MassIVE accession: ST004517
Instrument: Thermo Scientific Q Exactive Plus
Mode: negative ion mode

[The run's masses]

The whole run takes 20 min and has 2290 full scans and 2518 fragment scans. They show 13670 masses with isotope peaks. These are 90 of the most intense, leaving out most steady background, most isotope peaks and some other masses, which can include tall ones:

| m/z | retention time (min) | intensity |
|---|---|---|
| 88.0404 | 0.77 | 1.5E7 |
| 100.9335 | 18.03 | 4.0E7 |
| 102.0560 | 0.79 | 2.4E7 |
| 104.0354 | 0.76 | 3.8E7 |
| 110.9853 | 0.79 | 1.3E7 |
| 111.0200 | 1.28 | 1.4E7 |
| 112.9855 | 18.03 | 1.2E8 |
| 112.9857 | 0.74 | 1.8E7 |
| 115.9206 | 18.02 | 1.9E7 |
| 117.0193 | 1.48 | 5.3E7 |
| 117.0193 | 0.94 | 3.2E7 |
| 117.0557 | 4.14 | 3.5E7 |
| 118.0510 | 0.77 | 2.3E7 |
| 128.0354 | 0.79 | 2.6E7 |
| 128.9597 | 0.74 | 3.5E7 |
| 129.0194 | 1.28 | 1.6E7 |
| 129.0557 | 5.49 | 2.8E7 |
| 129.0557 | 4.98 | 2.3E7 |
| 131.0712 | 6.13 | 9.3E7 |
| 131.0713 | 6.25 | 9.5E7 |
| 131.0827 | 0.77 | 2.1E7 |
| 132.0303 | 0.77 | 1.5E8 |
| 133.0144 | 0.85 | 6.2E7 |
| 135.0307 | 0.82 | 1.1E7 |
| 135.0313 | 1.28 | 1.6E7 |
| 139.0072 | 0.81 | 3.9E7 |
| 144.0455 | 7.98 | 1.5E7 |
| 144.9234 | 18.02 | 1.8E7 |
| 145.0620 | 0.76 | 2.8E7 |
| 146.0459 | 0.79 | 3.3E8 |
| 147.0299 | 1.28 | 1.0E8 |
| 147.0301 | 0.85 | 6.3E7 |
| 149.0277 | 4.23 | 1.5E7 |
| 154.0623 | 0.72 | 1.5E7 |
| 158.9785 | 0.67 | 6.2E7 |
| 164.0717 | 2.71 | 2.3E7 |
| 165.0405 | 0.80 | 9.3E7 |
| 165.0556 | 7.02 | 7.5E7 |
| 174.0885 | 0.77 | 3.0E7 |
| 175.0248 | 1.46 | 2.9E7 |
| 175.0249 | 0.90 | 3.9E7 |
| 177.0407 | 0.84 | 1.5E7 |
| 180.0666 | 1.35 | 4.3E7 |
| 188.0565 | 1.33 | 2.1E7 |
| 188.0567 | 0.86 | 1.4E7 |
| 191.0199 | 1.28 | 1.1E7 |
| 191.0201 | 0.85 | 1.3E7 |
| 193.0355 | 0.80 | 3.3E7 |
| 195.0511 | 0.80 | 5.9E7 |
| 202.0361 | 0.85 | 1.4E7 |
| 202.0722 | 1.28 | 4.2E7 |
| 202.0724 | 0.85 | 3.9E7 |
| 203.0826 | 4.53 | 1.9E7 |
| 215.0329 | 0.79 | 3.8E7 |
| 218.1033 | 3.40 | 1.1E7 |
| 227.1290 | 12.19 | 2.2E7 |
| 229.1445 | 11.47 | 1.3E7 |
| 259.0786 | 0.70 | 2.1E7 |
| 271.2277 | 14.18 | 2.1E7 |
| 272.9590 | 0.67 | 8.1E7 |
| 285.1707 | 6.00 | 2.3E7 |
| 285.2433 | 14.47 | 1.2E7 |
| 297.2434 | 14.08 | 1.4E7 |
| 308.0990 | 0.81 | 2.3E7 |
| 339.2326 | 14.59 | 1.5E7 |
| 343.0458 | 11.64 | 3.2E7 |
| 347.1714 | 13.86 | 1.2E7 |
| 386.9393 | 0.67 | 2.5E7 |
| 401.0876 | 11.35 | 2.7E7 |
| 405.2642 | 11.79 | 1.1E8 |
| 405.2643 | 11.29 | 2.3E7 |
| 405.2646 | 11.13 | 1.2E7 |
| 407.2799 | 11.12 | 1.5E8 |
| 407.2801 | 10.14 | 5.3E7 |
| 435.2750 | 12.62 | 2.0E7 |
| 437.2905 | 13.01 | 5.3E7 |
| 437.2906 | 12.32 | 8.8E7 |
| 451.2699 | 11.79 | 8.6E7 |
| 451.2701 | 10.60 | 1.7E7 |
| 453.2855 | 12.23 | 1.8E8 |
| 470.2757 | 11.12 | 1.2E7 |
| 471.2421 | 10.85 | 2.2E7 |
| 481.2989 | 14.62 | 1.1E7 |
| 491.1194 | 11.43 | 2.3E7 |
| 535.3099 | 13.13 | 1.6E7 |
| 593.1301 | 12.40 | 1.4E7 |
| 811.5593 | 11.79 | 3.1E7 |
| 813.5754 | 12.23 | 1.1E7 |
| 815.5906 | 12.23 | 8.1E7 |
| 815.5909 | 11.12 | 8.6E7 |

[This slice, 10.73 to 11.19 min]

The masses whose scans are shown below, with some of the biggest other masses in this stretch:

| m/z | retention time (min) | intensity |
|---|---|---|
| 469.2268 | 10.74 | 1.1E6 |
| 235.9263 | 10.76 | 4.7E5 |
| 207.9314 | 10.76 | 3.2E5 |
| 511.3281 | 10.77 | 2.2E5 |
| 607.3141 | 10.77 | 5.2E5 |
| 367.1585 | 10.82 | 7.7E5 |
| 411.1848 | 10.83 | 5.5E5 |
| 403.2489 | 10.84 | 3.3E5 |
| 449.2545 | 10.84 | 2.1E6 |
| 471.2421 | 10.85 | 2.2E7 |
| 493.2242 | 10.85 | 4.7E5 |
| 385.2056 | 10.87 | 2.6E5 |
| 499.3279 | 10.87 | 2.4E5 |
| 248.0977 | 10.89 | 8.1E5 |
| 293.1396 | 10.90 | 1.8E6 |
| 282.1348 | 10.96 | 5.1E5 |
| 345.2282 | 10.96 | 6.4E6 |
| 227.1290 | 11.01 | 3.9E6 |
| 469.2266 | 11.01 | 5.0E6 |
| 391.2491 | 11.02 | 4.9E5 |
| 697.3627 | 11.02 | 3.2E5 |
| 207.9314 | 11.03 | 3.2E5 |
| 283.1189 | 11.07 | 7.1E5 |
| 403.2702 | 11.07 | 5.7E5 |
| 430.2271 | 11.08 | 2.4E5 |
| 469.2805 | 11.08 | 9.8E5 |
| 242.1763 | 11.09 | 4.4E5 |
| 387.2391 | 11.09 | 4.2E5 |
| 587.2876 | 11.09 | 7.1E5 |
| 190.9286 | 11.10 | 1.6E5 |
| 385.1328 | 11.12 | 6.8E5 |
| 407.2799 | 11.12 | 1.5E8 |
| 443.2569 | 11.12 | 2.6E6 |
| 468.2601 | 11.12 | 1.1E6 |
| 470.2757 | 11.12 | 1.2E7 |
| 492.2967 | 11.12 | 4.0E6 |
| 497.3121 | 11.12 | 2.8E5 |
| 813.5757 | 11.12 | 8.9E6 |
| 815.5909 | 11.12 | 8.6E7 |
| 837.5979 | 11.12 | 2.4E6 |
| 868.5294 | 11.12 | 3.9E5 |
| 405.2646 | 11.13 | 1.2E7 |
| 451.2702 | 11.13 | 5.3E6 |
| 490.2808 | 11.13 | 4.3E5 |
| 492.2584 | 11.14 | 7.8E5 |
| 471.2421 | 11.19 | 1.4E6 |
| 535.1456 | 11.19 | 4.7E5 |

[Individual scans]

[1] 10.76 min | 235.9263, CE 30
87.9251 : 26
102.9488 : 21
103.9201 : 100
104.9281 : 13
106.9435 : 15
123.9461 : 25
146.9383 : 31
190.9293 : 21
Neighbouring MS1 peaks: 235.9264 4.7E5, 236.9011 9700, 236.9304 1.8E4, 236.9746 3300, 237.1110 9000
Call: Likely inorganic or metal-containing ion.

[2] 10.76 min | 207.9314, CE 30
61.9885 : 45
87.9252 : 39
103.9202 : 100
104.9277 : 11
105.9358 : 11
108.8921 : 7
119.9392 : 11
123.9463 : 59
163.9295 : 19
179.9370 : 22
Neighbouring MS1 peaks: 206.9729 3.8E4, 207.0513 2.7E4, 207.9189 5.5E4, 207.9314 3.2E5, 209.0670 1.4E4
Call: Likely inorganic or metal-containing ion.

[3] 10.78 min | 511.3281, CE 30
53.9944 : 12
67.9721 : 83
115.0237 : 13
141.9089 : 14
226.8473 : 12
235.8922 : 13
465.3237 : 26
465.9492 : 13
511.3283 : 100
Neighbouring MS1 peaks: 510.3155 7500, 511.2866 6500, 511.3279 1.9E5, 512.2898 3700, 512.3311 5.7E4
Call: Ion formula probably C28H47O8-. Some main peaks are unassigned, so the spectrum may be mixed.

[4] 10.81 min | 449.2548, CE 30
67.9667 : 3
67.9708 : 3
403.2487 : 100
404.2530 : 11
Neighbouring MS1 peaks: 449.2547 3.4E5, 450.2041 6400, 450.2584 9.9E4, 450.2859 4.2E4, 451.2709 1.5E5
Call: Ion formula probably C25H37O7-.
Peaks:
403.2487 C24H35O5- (loss of CH2O2)

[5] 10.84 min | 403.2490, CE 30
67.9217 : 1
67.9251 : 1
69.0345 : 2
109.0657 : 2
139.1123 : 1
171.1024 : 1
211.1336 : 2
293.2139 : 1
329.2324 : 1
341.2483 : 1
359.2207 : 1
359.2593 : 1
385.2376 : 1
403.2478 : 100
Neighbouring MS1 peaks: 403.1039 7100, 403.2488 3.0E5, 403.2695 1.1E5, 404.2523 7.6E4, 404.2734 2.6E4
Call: Comes out with scan 4, whose fragments include this mass, so it may be a piece formed before the scan. From this scan alone: The ion is C24H35O5-. Class: Steroids and steroid derivatives.
Peaks:
69.0345 C4H5O-
109.0657 C7H9O-
139.1123 C9H15O-
171.1024 C9H15O3-
211.1336 C12H19O3- (loss of C12H16O2)
341.2483 C23H33O2- (loss of CH2O3)
359.2593 C23H35O3- (loss of CO2)
385.2376 C24H33O4- (loss of H2O)
403.2478 C24H35O5- precursor

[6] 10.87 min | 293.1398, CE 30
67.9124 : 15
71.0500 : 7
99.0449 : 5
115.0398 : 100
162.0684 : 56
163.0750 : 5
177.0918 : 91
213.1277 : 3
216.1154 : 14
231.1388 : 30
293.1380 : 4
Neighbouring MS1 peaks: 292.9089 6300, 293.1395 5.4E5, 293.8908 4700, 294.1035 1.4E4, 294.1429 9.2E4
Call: The ion is C16H21O5-.
Peaks:
71.0500 C4H7O-
99.0449 C5H7O2- (loss of C11H14O3)
115.0398 C5H7O3- (loss of C11H14O2)
162.0684 C10H10O2-•
177.0918 C11H13O2- (loss of C5H8O3)
216.1154 C14H16O2-•
231.1388 C15H19O2- (loss of CH2O3)
293.1380 C16H21O5- precursor

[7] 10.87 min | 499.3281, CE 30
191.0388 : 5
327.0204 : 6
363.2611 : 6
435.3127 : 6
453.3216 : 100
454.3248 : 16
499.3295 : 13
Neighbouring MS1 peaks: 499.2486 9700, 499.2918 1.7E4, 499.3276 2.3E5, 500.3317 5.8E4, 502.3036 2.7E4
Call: The ion is C27H47O8-. Class: Steroids and steroid derivatives.
Peaks:
435.3127 C26H43O5- (loss of CH2O2 + H2O)
453.3216 C26H45O6- (loss of CH2O2)
499.3295 C27H47O8- precursor

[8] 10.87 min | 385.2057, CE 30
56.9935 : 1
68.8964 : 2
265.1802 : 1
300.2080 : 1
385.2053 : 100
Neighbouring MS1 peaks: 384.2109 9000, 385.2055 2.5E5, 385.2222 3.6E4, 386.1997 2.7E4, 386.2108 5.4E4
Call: Ion formula probably C20H33O5S-.

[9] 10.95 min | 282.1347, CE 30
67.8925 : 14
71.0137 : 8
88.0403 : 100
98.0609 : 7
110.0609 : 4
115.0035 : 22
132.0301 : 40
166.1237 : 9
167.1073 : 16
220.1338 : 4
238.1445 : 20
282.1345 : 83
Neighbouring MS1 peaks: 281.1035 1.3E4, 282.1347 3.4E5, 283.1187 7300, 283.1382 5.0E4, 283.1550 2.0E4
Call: C14H20NO5-; most likely C14H21NO5 as [M-H]-. No structure assigned. Class: Carboxylic acids and derivatives.
Peaks:
71.0137 C3H3O2-
88.0403 C3H6NO2- (loss of C11H14O3)
98.0609 C5H8NO- (loss of C9H12O4)
115.0035 C4H3O4- (loss of C10H17NO)
132.0301 C4H6NO4- (loss of C10H14O)
166.1237 C10H16NO- (loss of C4H4O4)
167.1073 C10H15O2- (loss of C4H5NO3)
220.1338 C13H18NO2- (loss of CH2O3)
238.1445 C13H20NO3- (loss of CO2)
282.1345 C14H20NO5- precursor

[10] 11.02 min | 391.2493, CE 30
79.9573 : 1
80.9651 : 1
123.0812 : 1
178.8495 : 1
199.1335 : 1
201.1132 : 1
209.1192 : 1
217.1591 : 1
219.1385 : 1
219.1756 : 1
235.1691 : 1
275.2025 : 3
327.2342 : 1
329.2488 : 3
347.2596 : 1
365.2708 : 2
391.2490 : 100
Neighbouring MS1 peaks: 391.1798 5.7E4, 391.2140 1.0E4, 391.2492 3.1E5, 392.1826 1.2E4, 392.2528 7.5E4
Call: C23H35O5-; most likely C23H36O5 as [M-H]-. No structure assigned. Class: Steroids and steroid derivatives.
Peaks:
123.0812 C8H11O-
199.1335 C11H19O3- (loss of C12H16O2)
201.1132 C10H17O4- (loss of C13H18O)
217.1591 C15H21O- (loss of C8H14O4)
219.1385 C14H19O2- (loss of C9H16O3)
219.1756 C15H23O- (loss of C8H12O4)
275.2025 C18H27O2- (loss of C5H8O3)
329.2488 C22H33O2- (loss of CH2O3)
347.2596 C22H35O3- (loss of CO2)
391.2490 C23H35O5- precursor
Chance of each structure for C23H36O5 [M-H]-:
CC(CC(=O)O)C1CCC2C3C(=O)CC4CC(O)CCC4(C)C3CC(O)C12C, p=42%
CC12CCC(=O)CC1CC(O)C1C2CC(O)C2(C)C(CCCC(=O)O)CCC12, p=11%
something else, p=47%

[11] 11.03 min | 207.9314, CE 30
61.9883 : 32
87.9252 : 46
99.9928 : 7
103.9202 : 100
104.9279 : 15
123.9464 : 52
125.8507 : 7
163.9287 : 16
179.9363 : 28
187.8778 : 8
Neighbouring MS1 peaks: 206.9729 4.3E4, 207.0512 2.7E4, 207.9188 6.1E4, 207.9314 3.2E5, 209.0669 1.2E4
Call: Likely inorganic or metal-containing ion.

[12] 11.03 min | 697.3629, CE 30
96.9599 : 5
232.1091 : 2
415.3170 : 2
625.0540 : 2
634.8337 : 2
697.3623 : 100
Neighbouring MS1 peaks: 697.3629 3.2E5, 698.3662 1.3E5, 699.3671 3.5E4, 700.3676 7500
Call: Ion formula probably C32H57O16-. This scan alone may not settle the call.

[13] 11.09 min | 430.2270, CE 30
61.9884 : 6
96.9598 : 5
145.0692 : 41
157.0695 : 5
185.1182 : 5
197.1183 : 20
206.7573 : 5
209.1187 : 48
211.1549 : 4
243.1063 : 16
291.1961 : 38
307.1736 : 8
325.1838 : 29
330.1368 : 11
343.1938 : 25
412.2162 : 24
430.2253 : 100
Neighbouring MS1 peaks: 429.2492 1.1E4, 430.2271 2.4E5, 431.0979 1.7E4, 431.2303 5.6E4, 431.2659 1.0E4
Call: The ion is C21H36NO6S-.
Peaks:
96.9598 HO4S-
145.0692 C7H13OS-
157.0695 C8H13OS-
185.1182 C10H17O3-
197.1183 C11H17O3-
209.1187 C12H17O3-
243.1063 C12H19O3S- (loss of C9H17NO3)
291.1961 C18H27O3- (loss of C3H9NO3S)
307.1736 C18H27O2S- (loss of C3H9NO4)
325.1838 C18H29O3S- (loss of C3H7NO3)
330.1368 C15H24NO5S- (loss of C6H12O)
343.1938 C18H31O4S- (loss of C3H5NO2)
412.2162 C21H34NO5S- (loss of H2O)
430.2253 C21H36NO6S- precursor

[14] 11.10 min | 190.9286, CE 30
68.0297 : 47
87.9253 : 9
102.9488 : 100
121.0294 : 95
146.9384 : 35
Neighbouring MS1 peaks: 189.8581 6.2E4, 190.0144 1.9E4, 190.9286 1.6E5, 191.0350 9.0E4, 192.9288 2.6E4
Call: Likely inorganic or metal-containing ion. This scan alone may not settle the call.

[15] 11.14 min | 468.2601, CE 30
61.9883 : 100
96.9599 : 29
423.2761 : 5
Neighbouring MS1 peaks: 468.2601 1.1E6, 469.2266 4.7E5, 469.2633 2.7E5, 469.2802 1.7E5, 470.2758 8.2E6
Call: Formula candidates: C24H38NO8-, score 0.53.

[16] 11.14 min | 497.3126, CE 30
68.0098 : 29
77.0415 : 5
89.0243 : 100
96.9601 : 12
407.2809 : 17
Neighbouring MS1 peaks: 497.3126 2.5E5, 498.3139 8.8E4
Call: Ion formula probably C27H45O8-.
Peaks:
89.0243 C3H5O3-
407.2809 C24H39O5- (loss of C3H6O3)

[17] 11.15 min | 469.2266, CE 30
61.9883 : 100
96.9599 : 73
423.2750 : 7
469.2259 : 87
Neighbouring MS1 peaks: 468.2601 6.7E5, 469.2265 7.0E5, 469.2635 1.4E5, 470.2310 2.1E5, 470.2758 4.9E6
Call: The ion is C24H37O7S-. This scan alone may not settle the call.

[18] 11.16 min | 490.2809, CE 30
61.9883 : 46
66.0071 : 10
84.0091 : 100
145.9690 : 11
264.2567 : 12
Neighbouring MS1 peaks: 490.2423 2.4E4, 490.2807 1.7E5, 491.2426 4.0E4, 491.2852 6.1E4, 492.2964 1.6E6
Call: Ion formula probably C27H40NO7-.
Peaks:
84.0091 C3H2NO2-

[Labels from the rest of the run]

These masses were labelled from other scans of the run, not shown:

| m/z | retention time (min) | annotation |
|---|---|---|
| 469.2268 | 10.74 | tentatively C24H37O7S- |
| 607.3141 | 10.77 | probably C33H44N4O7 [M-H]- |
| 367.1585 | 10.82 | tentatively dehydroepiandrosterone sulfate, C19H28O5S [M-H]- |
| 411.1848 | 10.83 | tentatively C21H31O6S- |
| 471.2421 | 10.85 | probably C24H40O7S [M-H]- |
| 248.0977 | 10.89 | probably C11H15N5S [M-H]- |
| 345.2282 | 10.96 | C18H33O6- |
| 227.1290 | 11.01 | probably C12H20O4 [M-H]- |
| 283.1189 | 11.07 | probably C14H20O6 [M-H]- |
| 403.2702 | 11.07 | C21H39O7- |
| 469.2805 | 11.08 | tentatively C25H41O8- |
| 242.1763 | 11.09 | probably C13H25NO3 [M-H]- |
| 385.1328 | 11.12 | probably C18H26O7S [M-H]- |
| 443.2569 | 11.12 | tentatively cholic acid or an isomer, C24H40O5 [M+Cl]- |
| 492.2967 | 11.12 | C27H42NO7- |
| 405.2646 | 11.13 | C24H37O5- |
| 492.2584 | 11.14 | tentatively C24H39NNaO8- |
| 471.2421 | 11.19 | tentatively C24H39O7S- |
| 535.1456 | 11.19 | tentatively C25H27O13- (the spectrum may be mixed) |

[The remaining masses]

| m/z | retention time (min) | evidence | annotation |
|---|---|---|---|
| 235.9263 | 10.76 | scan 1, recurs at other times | probably an inorganic or metal-containing ion (perhaps background, or a peak's tail) |
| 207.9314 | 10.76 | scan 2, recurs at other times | probably an inorganic or metal-containing ion (perhaps background, or a peak's tail) |
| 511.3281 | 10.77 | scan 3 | tentatively C28H47O8- (the spectrum may be mixed) |
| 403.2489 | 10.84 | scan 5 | C24H35O5- |
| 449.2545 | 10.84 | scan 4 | tentatively C25H37O7- |
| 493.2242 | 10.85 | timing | probably [M+Na-2H]- of the molecule that gives 471.2421 (C24H40O7S) |
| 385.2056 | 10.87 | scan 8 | tentatively C20H33O5S- |
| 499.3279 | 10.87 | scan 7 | C27H47O8- |
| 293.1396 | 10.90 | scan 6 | C16H21O5- |
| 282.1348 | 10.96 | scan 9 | probably C14H21NO5 [M-H]- |
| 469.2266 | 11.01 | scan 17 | probably C24H37O7S- |
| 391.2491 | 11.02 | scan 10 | probably C23H36O5 [M-H]- |
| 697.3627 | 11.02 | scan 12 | tentatively C32H57O16- |
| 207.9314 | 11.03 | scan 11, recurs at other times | probably an inorganic or metal-containing ion (perhaps background, or a peak's tail) |
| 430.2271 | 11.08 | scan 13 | C21H36NO6S- |
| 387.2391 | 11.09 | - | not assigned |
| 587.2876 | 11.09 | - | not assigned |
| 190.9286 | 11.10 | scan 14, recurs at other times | probably an inorganic or metal-containing ion (perhaps background, or a peak's tail) |
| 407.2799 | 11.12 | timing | probably [M-H]- of the molecule that gives 443.2569 (tentatively cholic acid or an isomer) |
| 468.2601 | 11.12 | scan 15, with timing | probably [M+NO3]- of the molecule that gives 405.2646 (C24H38O5) |
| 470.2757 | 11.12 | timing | probably [M+NO3]- of the molecule that gives 443.2569 (tentatively cholic acid or an isomer) |
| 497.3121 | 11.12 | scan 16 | tentatively C27H45O8- |
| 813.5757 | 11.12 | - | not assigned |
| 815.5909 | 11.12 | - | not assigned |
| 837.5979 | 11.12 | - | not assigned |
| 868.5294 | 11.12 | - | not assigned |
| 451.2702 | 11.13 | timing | probably [M+HCOO]- of the molecule that gives 405.2646 (C24H38O5) |
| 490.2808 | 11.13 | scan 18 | tentatively C27H40NO7- |

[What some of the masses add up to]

- At 10.85 min, 2 masses probably come from one molecule, C24H40O7S: 471.2421 [M-H]- and 493.2242 [M+Na-2H]-.
- At 11.12 min, 3 masses probably come from one molecule, tentatively cholic acid or an isomer (C24H40O5): 443.2569 [M+Cl]-, 407.2799 [M-H]- and 470.2757 [M+NO3]-.
- At 11.13 min, 3 masses probably come from one molecule, C24H38O5: 405.2646 [M-H]-, 451.2702 [M+HCOO]- and 468.2601 [M+NO3]-.